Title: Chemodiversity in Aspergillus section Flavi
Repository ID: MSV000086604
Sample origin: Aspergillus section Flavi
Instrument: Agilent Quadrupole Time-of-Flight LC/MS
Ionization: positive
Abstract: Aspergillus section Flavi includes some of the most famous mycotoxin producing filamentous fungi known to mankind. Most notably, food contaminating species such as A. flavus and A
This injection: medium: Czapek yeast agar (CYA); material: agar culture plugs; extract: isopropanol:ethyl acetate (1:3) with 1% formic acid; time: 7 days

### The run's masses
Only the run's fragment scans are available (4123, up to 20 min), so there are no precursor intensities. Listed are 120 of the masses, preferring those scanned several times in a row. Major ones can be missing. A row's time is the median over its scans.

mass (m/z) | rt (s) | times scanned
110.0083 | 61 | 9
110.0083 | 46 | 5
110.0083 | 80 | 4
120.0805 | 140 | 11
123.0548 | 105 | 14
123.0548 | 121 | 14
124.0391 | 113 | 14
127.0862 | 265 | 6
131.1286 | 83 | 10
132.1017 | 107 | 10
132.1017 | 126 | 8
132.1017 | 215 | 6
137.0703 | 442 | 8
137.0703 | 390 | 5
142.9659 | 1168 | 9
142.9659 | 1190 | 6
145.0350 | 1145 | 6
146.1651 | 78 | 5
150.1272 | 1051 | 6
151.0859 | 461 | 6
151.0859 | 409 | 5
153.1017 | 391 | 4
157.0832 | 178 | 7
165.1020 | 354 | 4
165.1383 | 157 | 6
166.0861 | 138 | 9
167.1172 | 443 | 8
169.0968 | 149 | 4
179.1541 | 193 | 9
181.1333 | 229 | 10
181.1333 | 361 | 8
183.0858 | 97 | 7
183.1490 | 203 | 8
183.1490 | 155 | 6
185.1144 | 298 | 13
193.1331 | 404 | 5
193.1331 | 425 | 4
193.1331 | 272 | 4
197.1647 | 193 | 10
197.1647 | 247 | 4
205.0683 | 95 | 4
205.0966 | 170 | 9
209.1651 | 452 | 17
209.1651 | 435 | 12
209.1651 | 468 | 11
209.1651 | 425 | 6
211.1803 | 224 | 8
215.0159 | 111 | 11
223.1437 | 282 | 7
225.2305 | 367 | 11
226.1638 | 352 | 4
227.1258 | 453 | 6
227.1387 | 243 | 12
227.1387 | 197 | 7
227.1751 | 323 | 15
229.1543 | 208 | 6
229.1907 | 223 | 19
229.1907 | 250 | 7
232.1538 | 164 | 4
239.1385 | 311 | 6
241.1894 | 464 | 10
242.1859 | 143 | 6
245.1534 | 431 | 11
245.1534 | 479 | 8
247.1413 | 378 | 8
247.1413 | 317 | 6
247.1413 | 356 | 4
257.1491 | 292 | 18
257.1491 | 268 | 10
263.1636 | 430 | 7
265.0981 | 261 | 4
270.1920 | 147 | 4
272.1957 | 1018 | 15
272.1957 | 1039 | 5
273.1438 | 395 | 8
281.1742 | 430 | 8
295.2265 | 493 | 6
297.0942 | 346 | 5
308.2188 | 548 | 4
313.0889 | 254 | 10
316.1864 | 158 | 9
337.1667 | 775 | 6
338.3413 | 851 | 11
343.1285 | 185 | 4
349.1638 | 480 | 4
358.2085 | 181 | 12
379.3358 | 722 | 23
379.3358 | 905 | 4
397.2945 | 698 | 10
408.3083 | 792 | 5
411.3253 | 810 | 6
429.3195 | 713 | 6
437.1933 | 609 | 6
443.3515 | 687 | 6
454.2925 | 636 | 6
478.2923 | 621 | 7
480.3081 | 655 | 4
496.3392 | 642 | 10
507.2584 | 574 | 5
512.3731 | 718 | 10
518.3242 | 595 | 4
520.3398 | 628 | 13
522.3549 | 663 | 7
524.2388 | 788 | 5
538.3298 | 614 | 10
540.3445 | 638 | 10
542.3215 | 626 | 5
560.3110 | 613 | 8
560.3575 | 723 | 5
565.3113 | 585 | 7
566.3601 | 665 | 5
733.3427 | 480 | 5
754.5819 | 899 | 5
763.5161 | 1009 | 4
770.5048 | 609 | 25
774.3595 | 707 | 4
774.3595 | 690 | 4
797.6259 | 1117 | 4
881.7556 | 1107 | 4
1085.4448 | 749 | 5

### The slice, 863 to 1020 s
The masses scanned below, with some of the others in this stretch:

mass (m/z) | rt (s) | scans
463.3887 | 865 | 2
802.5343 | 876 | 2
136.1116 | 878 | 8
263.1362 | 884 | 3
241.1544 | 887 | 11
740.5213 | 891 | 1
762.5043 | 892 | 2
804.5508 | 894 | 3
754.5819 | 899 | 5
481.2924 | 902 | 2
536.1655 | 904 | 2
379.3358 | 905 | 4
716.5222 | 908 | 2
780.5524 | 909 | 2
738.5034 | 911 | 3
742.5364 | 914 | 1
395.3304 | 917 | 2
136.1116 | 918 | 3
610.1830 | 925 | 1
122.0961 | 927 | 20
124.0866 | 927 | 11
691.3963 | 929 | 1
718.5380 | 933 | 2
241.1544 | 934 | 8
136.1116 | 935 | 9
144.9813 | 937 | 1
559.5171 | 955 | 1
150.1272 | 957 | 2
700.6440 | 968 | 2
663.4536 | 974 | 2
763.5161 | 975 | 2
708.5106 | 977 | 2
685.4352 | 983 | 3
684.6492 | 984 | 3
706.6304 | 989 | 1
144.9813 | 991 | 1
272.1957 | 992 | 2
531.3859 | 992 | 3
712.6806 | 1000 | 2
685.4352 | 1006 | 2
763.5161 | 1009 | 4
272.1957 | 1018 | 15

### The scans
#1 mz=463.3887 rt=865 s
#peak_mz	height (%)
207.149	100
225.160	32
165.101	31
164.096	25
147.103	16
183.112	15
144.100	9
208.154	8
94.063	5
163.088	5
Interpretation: Candidate ion formulas, none certain: C28H51N2O3+, score 0.90. The first would be C28H50N2O3 as [M+H]+. If C28H51N2O3+: peaks explained: 225.160 C12H21N2O2+, 207.149 C12H19N2O+, 183.112 C9H15N2O2+, 165.101 C9H13N2O+.

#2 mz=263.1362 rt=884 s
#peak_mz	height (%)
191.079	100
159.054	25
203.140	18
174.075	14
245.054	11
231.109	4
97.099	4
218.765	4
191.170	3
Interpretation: Tentative composition C12H20N2NaO3+. This scan alone may not settle the call.
Peak assignments:
  231.109 C11H16N2NaO2+ (CH4O lost)
  191.079 C8H12N2NaO2+ (C4H8O lost)

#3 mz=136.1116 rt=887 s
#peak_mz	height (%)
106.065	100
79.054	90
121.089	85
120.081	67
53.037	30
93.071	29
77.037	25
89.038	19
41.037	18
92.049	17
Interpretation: Composition C9H14N+; not identified further. This scan alone may not settle the call.
Peak assignments:
  121.089 C8H11N+•
  120.081 C8H10N+ (CH4 lost)
  106.065 C7H8N+ (C2H6 lost)
  93.071 C7H9+ (C2H5N lost)
  92.049 C6H6N+ (C3H8 lost)
  79.054 C6H7+ (C3H7N lost)

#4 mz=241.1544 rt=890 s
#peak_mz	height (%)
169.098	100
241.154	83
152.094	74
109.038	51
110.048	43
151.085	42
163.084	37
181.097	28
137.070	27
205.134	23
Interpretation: Composition C12H21N2O3+; not identified further. This scan alone may not settle the call.

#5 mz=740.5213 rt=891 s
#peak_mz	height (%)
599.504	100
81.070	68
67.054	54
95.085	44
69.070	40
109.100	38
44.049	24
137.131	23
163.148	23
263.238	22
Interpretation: Level 3: PE 36:4 | C41H74NO8P | [M+H]+. Only the total of carbons and double bonds is known.
Peak assignments:
  599.504 C39H67O4+
  263.238 C18H31O+
  163.148 C12H19+
  109.100 C8H13+
  95.085 C7H11+
  81.070 C6H9+
  69.070 C5H9+
  67.054 C5H7+
  44.049 C2H6N+

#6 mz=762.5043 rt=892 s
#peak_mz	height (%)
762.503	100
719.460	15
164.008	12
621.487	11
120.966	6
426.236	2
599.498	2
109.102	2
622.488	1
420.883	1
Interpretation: Comes out with scan 5, and together they fit one molecule, C41H74NO8P, as [M+H]+ there and [M+Na]+ here. That would make the ion C41H74NNaO8P+.
Peak assignments:
  762.503 C41H74NNaO8P+ (precursor)
  719.460 C39H69NaO8P+ (C2H5N lost)
  599.498 C37H68NaO4+
  426.236 C20H38NNaO5P+
  164.008 C2H8NNaO4P+

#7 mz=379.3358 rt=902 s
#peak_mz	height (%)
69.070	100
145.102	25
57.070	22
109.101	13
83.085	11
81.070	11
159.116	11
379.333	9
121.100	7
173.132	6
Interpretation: Composition C28H43+; not identified further. Class: Steroids and steroid derivatives.
Peak assignments:
  379.333 C28H43+ (precursor)
  173.132 C13H17+
  159.116 C12H15+
  121.100 C9H13+
  109.101 C8H13+
  83.085 C6H11+
  81.070 C6H9+
  69.070 C5H9+
  57.070 C4H9+
Ranked candidates:
  26% Ergosterol, CC(C)C(C)C=CC(C)C1CCC2C3=CC=C4CC(O)CCC4(C)C3CCC21C as [M+H-H2O]+
  8% CC(C)C(C)C=CC(C)C1CCC2C3C(O)C=C4CC(O)CCC4(C)C3CCC12C as [M+H-2H2O]+
  4% CC1=C(C=CC2=CCCC3(C)C2CCC3C(C)C=CC(C)C(C)C)CC(O)CC1 as [M+H-H2O]+
  3% ergosta-7,22-diene-3beta,6beta-diol, CC(C)C(C)C=CC(C)C1CCC2C3=CC(O)C4CC(O)CCC4(C)C3CCC21C as [M+H-2H2O]+
  59% something else

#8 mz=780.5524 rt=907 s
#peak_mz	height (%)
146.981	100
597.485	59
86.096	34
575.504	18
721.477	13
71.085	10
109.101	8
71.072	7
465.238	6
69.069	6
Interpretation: Likely formula C42H80NO8P ([M+Na]+, ion C42H80NNaO8P+). Class: Glycerophospholipids.
Peak assignments:
  721.477 C39H71NaO8P+ (C3H9N lost)
  575.504 C37H67O4+
  465.238 C23H39NaO6P+
  146.981 C2H5NaO4P+
  109.101 C8H13+
  86.096 C5H12N+
  71.085 C5H11+
  69.069 C5H9+

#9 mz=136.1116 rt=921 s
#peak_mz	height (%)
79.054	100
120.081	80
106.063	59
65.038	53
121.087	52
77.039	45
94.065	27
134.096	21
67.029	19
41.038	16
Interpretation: Composition C9H14N+; not identified further.
Peak assignments:
  120.081 C8H10N+ (CH4 lost)
  94.065 C6H8N+ (C3H6 lost)
  79.054 C6H7+ (C3H7N lost)
  77.039 C6H5+ (C3H9N lost)
  65.038 C5H5+ (C4H9N lost)
  41.038 C3H5+ (C6H9N lost)

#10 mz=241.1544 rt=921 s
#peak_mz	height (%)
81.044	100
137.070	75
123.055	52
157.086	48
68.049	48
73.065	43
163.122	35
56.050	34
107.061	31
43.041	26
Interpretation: Likely formula C12H20N2O3 ([M+H]+, ion C12H21N2O3+).
Peak assignments:
  157.086 C8H13O3+ (C4H8N2 lost)
  137.070 C7H9N2O+
  123.055 C6H7N2O+
  81.044 C4H5N2+
  73.065 C4H9O+
  68.049 C4H6N+
  56.050 C3H6N+
Ranked candidates for C12H20N2O3 [M+H]+:
  14% Neohydroxyaspergillic Acid, CC(C)Cc1ncc(C(O)C(C)C)n(O)c1=O
  7% CCCc1nc(C(=O)OCC)c(C(C)(C)O)[nH]1
  79% something else

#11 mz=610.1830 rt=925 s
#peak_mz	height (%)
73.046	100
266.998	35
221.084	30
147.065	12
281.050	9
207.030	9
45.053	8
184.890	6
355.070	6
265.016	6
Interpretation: Reads as siloxane background ion.

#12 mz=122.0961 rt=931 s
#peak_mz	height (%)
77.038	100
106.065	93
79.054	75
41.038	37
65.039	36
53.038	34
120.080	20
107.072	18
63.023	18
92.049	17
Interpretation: Likely formula C8H11N ([M+H]+, ion C8H12N+). Class: Pyridines and derivatives.
Peak assignments:
  107.072 C7H9N+•
  106.065 C7H8N+ (CH4 lost)
  92.049 C6H6N+ (C2H6 lost)
  79.054 C6H7+ (C2H5N lost)
  77.038 C6H5+ (C2H7N lost)
  65.039 C5H5+ (C3H7N lost)
  63.023 C5H3+ (C3H9N lost)
  53.038 C4H5+ (C4H7N lost)
  41.038 C3H5+ (C5H7N lost)
Ranked candidates for C8H11N [M+H]+:
  28% 2,4,6-Trimethylpyridine, Cc1cc(C)nc(C)c1
  6% 2,3,6-trimethylpyridine, Cc1ccc(C)c(C)n1
  4% 2,3,5-Trimethylpyridine, Cc1cnc(C)c(C)c1
  62% something else

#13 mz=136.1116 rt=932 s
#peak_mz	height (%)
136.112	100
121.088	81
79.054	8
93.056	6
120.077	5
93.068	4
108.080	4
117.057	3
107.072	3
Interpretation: Composition C9H14N+; not identified further.
Peak assignments:
  136.112 C9H14N+ (precursor)
  121.088 C8H11N+•
  108.080 C7H10N+ (C2H4 lost)
  79.054 C6H7+ (C3H7N lost)

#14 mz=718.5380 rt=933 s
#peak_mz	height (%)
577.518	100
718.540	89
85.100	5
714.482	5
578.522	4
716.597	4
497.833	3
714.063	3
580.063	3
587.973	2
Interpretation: phosphatidylethanolamine; PE 34:1; C39H76NO8P; [M+H]+.
Peak assignments:
  718.540 C39H77NO8P+ (precursor)
  577.518 C37H69O4+
  85.100 C6H13+

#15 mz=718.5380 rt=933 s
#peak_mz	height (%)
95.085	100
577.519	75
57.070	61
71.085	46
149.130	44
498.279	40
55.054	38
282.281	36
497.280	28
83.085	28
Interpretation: Lipid: PE 34:1 (C39H76NO8P, [M+H]+).
Peak assignments:
  577.519 C37H69O4+
  95.085 C7H11+
  83.085 C6H11+
  71.085 C5H11+
  57.070 C4H9+
  55.054 C4H7+

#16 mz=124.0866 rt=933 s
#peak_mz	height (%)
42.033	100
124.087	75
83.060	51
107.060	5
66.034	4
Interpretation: Composition C6H10N3+; not identified further.
Peak assignments:
  124.087 C6H10N3+ (precursor)
  107.060 C6H7N2+ (NH3 lost)
  83.060 C4H7N2+ (C2H3N lost)
  66.034 C4H4N+ (C2H6N2 lost)
  42.033 C2H4N+ (C4H6N2 lost)

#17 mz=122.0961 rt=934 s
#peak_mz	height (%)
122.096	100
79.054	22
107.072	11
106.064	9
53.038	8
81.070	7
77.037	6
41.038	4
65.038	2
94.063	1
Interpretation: Composition C8H12N+; not identified further. Class: Pyridines and derivatives.
Peak assignments:
  122.096 C8H12N+ (precursor)
  107.072 C7H9N+•
  106.064 C7H8N+ (CH4 lost)
  81.070 C6H9+ (C2H3N lost)
  79.054 C6H7+ (C2H5N lost)
  77.037 C6H5+ (C2H7N lost)
  65.038 C5H5+ (C3H7N lost)
  53.038 C4H5+ (C4H7N lost)
  41.038 C3H5+ (C5H7N lost)

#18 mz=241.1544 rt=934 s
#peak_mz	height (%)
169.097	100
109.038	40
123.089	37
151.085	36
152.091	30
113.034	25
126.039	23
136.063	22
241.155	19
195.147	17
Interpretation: Likely formula C12H20N2O3 ([M+H]+, ion C12H21N2O3+).
Peak assignments:
  241.155 C12H21N2O3+ (precursor)
  169.097 C8H13N2O2+ (C4H8O lost)
  151.085 C8H11N2O+ (C4H10O2 lost)
  136.063 C7H8N2O+•
  113.034 C4H5N2O2+
Ranked candidates for C12H20N2O3 [M+H]+:
  38% Neohydroxyaspergillic Acid, CC(C)Cc1ncc(C(O)C(C)C)n(O)c1=O
  8% CCCn1cc(N)cc1C(=O)OCC(C)CO
  8% CCC(C)(O)c1cnc(CC(C)C)c(=O)n1O
  5% 3-hydroxybutyl 4-amino-1-propylpyrrole-2-carboxylate, CCCn1cc(N)cc1C(=O)OCCC(C)O
  41% something else

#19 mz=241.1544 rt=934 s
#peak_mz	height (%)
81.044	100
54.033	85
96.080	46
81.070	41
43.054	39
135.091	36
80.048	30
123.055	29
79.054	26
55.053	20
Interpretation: Likely formula C12H20N2O3 ([M+H]+, ion C12H21N2O3+). Class: Diazines.
Peak assignments:
  135.091 C8H11N2+
  123.055 C6H7N2O+
  96.080 C6H10N+
  81.070 C6H9+
  81.044 C4H5N2+
  80.048 C5H6N+
  79.054 C6H7+
  55.053 C4H7+
  54.033 C3H4N+
  43.054 C3H7+
Ranked candidates for C12H20N2O3 [M+H]+:
  40% Neohydroxyaspergillic Acid, CC(C)Cc1ncc(C(O)C(C)C)n(O)c1=O
  25% CCC(C)(O)c1cnc(CC(C)C)c(=O)n1O
  35% something else

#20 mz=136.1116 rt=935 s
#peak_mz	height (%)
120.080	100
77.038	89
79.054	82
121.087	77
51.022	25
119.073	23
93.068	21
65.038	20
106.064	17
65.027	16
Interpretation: Composition C9H14N+; not identified further.
Peak assignments:
  121.087 C8H11N+•
  120.080 C8H10N+ (CH4 lost)
  79.054 C6H7+ (C3H7N lost)
  77.038 C6H5+ (C3H9N lost)
  65.038 C5H5+ (C4H9N lost)
  65.027 C4H3N+•
  51.022 C4H3+ (C5H11N lost)

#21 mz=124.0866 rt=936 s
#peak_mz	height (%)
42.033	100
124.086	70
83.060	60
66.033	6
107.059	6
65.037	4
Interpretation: Composition C6H10N3+; not identified further.
Peak assignments:
  124.086 C6H10N3+ (precursor)
  107.059 C6H7N2+ (NH3 lost)
  83.060 C4H7N2+ (C2H3N lost)
  66.033 C4H4N+ (C2H6N2 lost)
  42.033 C2H4N+ (C4H6N2 lost)

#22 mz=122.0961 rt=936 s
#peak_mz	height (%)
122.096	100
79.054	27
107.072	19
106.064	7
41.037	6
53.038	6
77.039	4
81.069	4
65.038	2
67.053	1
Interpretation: Likely formula C8H11N ([M+H]+, ion C8H12N+). Class: Pyridines and derivatives.
Peak assignments:
  122.096 C8H12N+ (precursor)
  107.072 C7H9N+•
  106.064 C7H8N+ (CH4 lost)
  81.069 C6H9+ (C2H3N lost)
  79.054 C6H7+ (C2H5N lost)
  77.039 C6H5+ (C2H7N lost)
  65.038 C5H5+ (C3H7N lost)
  53.038 C4H5+ (C4H7N lost)
Ranked candidates for C8H11N [M+H]+:
  48% 2,4,6-Trimethylpyridine, Cc1cc(C)nc(C)c1
  6% 2,3,6-trimethylpyridine, Cc1ccc(C)c(C)n1
  46% something else

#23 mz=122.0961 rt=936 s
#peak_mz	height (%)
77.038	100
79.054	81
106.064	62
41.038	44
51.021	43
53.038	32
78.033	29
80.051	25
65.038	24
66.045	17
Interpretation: Likely formula C8H11N ([M+H]+, ion C8H12N+). Class: Pyridines and derivatives.
Peak assignments:
  106.064 C7H8N+ (CH4 lost)
  79.054 C6H7+ (C2H5N lost)
  78.033 C5H4N+ (C3H8 lost)
  77.038 C6H5+ (C2H7N lost)
  65.038 C5H5+ (C3H7N lost)
  53.038 C4H5+ (C4H7N lost)
  41.038 C3H5+ (C5H7N lost)
Ranked candidates for C8H11N [M+H]+:
  28% 2,4,6-Trimethylpyridine, Cc1cc(C)nc(C)c1
  6% 2,3,6-trimethylpyridine, Cc1ccc(C)c(C)n1
  4% 2,3,5-Trimethylpyridine, Cc1cnc(C)c(C)c1
  62% something else

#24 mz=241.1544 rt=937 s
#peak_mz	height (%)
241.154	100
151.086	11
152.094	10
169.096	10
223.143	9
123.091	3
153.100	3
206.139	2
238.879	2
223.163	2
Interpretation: Likely formula C12H20N2O3 ([M+H]+, ion C12H21N2O3+). Class: Diazines.
Peak assignments:
  241.154 C12H21N2O3+ (precursor)
  223.143 C12H19N2O2+ (H2O lost)
  152.094 C8H12N2O+•
  151.086 C8H11N2O+ (C4H10O2 lost)
  123.091 C7H11N2+
Ranked candidates for C12H20N2O3 [M+H]+:
  29% CC(C)Cc1ncc(C(O)C(C)C)[n+]([O-])c1O
  14% CCC(C)(O)c1cnc(CC(C)C)c(=O)n1O
  57% something else

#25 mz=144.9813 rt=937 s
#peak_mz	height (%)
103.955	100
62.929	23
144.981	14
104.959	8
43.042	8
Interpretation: Reads as inorganic or metal-containing ion.

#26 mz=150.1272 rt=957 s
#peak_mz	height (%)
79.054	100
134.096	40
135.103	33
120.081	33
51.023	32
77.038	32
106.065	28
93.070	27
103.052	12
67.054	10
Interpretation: Composition C10H16N+; not identified further.
Peak assignments:
  135.103 C9H13N+•
  134.096 C9H12N+ (CH4 lost)
  120.081 C8H10N+ (C2H6 lost)
  106.065 C7H8N+ (C3H8 lost)
  93.070 C7H9+ (C3H7N lost)
  79.054 C6H7+ (C4H9N lost)
  77.038 C6H5+ (C4H11N lost)
  67.054 C5H7+ (C5H9N lost)
  51.023 C4H3+ (C6H13N lost)

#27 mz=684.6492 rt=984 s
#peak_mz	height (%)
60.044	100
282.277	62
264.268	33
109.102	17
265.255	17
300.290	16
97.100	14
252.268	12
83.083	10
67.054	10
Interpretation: Likely formula C42H85NO5 ([M+H]+, ion C42H86NO5+). Class: Sphingolipids.
Peak assignments:
  300.290 C18H38NO2+
  282.277 C18H36NO+
  264.268 C18H34N+
  252.268 C17H34N+
  97.100 C7H13+
  67.054 C5H7+
  60.044 C2H6NO+

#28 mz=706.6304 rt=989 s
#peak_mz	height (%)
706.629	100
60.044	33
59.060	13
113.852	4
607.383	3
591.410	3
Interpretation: Elutes with scan 27, and together they fit one molecule, C42H85NO5, as [M+H]+ there and [M+Na]+ here. A weak lead: Cer 42:0;O4, C42H85NO5, [M+Na]+. This ion alone may not settle the call.
Peak assignments:
  706.629 C42H85NNaO5+ (precursor)
  60.044 C2H6NO+

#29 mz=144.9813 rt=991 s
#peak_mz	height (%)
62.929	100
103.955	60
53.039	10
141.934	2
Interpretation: Reads as inorganic or metal-containing ion.

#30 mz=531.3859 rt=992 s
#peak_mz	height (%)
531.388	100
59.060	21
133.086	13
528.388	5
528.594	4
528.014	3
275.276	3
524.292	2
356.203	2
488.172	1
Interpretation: Low-mass fragments fit 133.086 C6H13O3+, 59.060 C2H7N2+. Often a marker: 133.086 (polyethylene glycol unit); isomers are possible.

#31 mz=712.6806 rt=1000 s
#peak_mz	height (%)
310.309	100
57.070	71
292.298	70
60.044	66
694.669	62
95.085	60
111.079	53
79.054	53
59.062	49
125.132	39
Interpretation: Composition C44H90NO5+; not identified further.
Peak assignments:
  694.669 C44H88NO4+ (H2O lost)
  310.309 C20H40NO+
  292.298 C20H38N+
  125.132 C9H17+
  95.085 C7H11+
  79.054 C6H7+
  57.070 C4H9+

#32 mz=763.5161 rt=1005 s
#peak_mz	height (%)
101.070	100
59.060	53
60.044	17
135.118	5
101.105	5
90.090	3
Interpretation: Low-mass fragments fit 101.070 C4H9N2O+, 60.044 C2H6NO+, 59.060 C2H7N2+.

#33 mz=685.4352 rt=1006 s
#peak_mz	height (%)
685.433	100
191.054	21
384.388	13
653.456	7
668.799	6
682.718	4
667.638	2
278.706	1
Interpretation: Composition C42H63NaO4P+; not identified further. This ion alone may not settle the call.

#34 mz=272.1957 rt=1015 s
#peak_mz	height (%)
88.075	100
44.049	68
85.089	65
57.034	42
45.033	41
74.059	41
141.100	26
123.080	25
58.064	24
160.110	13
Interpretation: Tentative composition C13H26N3O3+. This scan alone may not settle the call.
Peak assignments:
  123.080 C8H11O+
  88.075 C4H10NO+
  74.059 C3H8NO+
  58.064 C3H8N+
  57.034 C3H5O+
  45.033 C2H5O+
  44.049 C2H6N+

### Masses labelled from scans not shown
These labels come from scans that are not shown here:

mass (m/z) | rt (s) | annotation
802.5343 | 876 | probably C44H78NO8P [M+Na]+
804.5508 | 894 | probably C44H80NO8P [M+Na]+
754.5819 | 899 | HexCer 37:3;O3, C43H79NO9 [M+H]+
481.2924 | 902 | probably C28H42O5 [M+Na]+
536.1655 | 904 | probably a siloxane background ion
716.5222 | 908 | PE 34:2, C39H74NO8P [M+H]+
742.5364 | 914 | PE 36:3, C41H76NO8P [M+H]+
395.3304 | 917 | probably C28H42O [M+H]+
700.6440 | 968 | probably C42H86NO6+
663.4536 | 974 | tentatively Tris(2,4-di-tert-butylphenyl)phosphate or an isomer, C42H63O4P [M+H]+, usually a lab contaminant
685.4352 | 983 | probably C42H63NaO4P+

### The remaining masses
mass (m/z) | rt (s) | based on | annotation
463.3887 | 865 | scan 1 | no label
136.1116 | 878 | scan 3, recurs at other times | probably C9H14N+ (perhaps background, or a peak's tail)
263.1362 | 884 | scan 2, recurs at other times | tentatively C12H20N2NaO3+ (perhaps background, or a peak's tail)
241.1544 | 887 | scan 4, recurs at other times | probably C12H21N2O3+ (perhaps background, or a peak's tail)
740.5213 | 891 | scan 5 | PE 36:4, C41H74NO8P [M+H]+
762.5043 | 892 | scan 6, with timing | probably [M+Na]+ of the molecule that gives 740.5213 (PE 36:4)
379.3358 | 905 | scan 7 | C28H43+
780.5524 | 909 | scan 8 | probably C42H80NO8P [M+Na]+
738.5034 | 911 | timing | probably [M+Na]+ of the molecule that gives 716.5222 (PE 34:2)
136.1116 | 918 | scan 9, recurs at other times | C9H14N+ (perhaps background, or a peak's tail)
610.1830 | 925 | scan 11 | probably a siloxane background ion
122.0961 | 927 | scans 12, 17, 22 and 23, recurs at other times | probably C8H11N [M+H]+ (perhaps background, or a peak's tail)
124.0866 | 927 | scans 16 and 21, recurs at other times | C6H10N3+ (perhaps background, or a peak's tail)
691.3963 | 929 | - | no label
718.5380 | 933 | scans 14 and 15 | PE 34:1, C39H76NO8P [M+H]+
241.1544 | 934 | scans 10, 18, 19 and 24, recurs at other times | probably C12H20N2O3 [M+H]+ (perhaps background, or a peak's tail)
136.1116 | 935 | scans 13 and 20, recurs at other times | C9H14N+ (perhaps background, or a peak's tail)
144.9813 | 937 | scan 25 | probably an inorganic or metal-containing ion
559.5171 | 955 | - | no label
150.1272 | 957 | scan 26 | C10H16N+
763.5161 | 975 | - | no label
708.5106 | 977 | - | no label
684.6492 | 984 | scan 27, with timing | probably [M+H]+ of the molecule that gives 706.6304 (tentatively Cer 42:0;O4)
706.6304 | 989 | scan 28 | tentatively Cer 42:0;O4, C42H85NO5 [M+Na]+
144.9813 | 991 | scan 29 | probably an inorganic or metal-containing ion
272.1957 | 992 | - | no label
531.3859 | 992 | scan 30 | no label
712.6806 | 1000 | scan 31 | C44H90NO5+
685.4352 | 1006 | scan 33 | probably C42H63NaO4P+
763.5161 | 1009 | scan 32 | no label
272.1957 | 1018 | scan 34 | tentatively C13H26N3O3+

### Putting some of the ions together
- At 891 s, 2 masses probably come from one molecule, PE 36:4 (C41H74NO8P): 740.5213 [M+H]+ and 762.5043 [M+Na]+.
- At 908 s, 2 masses probably come from one molecule, PE 34:2 (C39H74NO8P): 716.5222 [M+H]+ and 738.5034 [M+Na]+.
- At 989 s, 2 masses probably come from one molecule, tentatively Cer 42:0;O4 (C42H85NO5): 706.6304 [M+Na]+ and 684.6492 [M+H]+.